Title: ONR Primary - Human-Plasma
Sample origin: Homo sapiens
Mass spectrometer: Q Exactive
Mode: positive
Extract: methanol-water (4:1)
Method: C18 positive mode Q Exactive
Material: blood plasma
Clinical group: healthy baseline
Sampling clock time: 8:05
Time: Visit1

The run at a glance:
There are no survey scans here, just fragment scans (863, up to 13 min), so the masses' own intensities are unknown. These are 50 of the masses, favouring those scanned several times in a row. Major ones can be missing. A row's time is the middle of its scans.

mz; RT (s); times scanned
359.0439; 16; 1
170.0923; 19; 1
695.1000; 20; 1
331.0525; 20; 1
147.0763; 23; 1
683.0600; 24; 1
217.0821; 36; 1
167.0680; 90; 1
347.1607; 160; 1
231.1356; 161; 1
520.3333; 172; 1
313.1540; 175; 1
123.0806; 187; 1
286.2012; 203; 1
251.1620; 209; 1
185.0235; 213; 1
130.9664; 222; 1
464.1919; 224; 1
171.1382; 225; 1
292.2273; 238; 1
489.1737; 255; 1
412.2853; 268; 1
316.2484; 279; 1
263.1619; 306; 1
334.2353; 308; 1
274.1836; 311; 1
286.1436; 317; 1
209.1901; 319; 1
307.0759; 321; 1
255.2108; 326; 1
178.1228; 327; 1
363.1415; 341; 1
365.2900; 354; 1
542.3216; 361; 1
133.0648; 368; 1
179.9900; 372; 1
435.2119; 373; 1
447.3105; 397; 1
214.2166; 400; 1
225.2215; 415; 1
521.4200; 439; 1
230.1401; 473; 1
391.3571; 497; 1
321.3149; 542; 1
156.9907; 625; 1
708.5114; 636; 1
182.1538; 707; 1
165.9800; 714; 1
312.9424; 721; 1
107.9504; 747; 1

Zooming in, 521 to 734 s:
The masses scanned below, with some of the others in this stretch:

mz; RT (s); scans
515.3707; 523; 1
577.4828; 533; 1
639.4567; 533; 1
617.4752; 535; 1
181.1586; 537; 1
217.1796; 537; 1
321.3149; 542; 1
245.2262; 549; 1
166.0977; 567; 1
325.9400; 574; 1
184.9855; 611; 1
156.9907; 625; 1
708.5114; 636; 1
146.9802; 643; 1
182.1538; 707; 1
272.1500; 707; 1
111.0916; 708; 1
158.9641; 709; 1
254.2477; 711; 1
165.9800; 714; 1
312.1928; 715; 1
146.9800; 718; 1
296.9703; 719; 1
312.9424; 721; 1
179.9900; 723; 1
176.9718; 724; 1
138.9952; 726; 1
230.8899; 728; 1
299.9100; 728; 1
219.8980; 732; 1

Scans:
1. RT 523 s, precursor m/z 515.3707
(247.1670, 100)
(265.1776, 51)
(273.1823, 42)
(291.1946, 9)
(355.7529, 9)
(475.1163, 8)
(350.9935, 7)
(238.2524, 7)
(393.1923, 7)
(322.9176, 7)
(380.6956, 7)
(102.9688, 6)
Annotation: Ranked ion formulas (unconfirmed): C30H52NaO5+, score 0.10.

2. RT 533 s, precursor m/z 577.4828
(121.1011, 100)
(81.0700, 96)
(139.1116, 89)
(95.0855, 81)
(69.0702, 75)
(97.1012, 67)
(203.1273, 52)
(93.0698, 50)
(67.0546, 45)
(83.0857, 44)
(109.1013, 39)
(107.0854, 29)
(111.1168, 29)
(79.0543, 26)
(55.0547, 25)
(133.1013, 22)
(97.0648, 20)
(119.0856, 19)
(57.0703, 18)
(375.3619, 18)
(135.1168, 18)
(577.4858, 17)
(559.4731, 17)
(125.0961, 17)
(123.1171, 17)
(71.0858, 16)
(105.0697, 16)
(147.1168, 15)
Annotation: A weak lead: FA 36:3;O4, C36H66O6, [M+H-H2O]+.
Annotated peaks:
- 55.0547 C4H7+
- 57.0703 C4H9+
- 67.0546 C5H7+
- 69.0702 C5H9+
- 71.0858 C5H11+
- 79.0543 C6H7+
- 81.0700 C6H9+
- 83.0857 C6H11+
- 93.0698 C7H9+
- 95.0855 C7H11+
- 97.0648 C6H9O+
- 97.1012 C7H13+
- 105.0697 C8H9+
- 107.0854 C8H11+
- 109.1013 C8H13+
- 111.1168 C8H15+
- 119.0856 C9H11+
- 121.1011 C9H13+
- 123.1171 C9H15+
- 125.0961 C8H13O+
- 133.1013 C10H13+
- 135.1168 C10H15+
- 139.1116 C9H15O+
- 147.1168 C11H15+
- 203.1273 C10H19O4+
- 375.3619 C26H47O+
- 559.4731 C36H63O4+
- 577.4858 C36H65O5+ precursor

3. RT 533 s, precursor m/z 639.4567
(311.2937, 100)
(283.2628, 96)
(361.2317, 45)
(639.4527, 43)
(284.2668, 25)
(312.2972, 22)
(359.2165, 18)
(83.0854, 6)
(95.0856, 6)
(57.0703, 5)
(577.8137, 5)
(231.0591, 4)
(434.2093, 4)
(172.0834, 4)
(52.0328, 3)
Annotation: By mass alone: 95.0856 C7H11+, 83.0854 C6H11+, 57.0703 C4H9+.

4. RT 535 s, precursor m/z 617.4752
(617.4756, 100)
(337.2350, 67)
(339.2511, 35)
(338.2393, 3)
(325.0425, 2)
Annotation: Tentative composition C36H66NaO6+.
Annotated peaks:
- 337.2350 C18H34NaO4+
- 339.2511 C18H36NaO4+
- 617.4756 C36H66NaO6+ precursor

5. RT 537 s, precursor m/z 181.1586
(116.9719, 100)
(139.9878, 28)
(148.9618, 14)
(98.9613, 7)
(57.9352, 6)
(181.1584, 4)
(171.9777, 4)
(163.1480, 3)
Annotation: The ion is C12H21O+. Much of the strong signal is not assigned to this ion.

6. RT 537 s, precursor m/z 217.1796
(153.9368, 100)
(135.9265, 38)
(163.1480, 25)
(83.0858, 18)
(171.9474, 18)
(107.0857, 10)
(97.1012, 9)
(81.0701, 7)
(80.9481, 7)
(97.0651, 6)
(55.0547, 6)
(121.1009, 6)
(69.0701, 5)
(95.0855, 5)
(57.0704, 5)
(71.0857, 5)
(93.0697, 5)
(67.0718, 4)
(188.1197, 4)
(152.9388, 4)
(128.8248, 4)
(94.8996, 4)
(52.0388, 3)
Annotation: Ion C12H25O3+, likely [M+H]+ of C12H24O3; structure open. Much of the strong signal is not assigned to this ion.

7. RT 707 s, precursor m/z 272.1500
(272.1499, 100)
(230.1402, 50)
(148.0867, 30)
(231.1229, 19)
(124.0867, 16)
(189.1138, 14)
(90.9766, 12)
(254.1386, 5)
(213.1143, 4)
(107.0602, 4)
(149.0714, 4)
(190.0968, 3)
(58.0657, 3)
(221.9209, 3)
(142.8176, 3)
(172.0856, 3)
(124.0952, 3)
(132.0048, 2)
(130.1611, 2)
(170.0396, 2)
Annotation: Tentative composition C14H18N5O+. Another ion of the same compound would help confirm this.
Annotated peaks:
- 58.0657 C3H8N+
- 107.0602 C6H7N2+
- 124.0867 C6H10N3+
- 148.0867 C8H10N3+
- 149.0714 C8H9N2O+
- 189.1138 C10H13N4+
- 190.0968 C10H12N3O+
- 213.1143 C12H13N4+
- 230.1402 C12H16N5+
- 272.1499 C14H18N5O+ precursor

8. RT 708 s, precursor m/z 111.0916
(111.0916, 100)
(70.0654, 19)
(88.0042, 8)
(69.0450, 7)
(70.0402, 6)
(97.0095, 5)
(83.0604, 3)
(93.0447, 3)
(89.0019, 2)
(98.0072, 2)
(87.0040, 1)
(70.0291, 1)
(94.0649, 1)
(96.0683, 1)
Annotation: Tentative composition C6H11N2+.
Annotated peaks:
- 69.0450 C3H5N2+
- 70.0654 C4H8N+
- 83.0604 C4H7N2+
- 94.0649 C6H8N+
- 111.0916 C6H11N2+ precursor

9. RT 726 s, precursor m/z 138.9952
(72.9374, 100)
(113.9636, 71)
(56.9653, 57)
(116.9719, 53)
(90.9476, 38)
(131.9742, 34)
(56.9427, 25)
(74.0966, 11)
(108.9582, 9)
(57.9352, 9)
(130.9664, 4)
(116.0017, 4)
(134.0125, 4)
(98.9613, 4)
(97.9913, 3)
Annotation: Likely inorganic or metal-containing ion.

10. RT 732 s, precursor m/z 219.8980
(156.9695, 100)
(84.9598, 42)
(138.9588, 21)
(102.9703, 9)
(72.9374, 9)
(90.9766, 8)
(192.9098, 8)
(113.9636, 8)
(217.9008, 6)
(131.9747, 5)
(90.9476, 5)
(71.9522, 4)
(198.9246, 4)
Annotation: Likely inorganic or metal-containing ion.

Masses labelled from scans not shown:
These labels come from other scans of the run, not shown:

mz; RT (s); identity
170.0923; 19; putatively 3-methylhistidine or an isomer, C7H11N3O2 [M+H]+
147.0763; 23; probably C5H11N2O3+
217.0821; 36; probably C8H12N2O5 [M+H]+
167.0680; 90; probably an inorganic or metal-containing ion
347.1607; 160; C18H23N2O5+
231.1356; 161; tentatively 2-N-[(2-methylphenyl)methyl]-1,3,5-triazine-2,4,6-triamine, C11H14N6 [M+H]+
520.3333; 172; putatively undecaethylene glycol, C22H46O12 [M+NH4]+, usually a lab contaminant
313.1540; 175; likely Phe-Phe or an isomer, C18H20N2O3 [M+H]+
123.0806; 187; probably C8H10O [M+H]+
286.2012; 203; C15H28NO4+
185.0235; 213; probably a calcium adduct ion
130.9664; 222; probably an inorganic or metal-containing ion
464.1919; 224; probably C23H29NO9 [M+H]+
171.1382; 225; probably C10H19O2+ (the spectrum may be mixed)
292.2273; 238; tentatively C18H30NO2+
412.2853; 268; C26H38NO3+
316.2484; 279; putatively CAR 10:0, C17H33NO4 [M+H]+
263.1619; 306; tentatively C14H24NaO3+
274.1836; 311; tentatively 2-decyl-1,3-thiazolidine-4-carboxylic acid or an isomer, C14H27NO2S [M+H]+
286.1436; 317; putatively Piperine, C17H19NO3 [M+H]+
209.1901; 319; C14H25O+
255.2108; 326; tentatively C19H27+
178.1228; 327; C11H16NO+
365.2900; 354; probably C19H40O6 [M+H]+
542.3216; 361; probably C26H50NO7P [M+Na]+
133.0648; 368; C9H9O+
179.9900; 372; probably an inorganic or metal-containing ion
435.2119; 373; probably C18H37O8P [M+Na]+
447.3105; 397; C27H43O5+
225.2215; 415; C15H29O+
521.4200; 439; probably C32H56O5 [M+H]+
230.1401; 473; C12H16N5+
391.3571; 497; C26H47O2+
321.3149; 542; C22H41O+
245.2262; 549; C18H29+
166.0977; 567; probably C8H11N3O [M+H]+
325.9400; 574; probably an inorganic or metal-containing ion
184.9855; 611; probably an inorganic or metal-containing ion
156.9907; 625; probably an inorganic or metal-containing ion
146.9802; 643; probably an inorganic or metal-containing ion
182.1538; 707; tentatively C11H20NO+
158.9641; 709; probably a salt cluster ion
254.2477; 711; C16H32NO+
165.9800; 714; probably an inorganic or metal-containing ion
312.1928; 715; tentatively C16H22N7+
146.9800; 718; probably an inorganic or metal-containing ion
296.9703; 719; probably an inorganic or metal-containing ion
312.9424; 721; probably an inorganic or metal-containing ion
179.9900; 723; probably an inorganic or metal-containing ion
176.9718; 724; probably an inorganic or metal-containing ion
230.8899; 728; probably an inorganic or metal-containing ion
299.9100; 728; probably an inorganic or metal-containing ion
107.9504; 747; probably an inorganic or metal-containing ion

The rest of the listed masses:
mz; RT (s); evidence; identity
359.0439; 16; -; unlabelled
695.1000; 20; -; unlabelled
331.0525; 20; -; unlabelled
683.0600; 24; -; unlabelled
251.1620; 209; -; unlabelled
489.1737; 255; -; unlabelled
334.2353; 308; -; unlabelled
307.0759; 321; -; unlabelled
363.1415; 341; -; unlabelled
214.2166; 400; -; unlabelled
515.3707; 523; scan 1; unlabelled
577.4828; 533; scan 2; tentatively FA 36:3;O4, C36H66O6 [M+H-H2O]+
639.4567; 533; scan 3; unlabelled
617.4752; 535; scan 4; tentatively C36H66NaO6+
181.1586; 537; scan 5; probably C12H21O+ (the spectrum may be mixed)
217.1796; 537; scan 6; probably C12H24O3 [M+H]+ (the spectrum may be mixed)
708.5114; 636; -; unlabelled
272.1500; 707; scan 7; tentatively C14H18N5O+
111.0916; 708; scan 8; tentatively C6H11N2+
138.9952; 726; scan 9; probably an inorganic or metal-containing ion
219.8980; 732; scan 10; probably an inorganic or metal-containing ion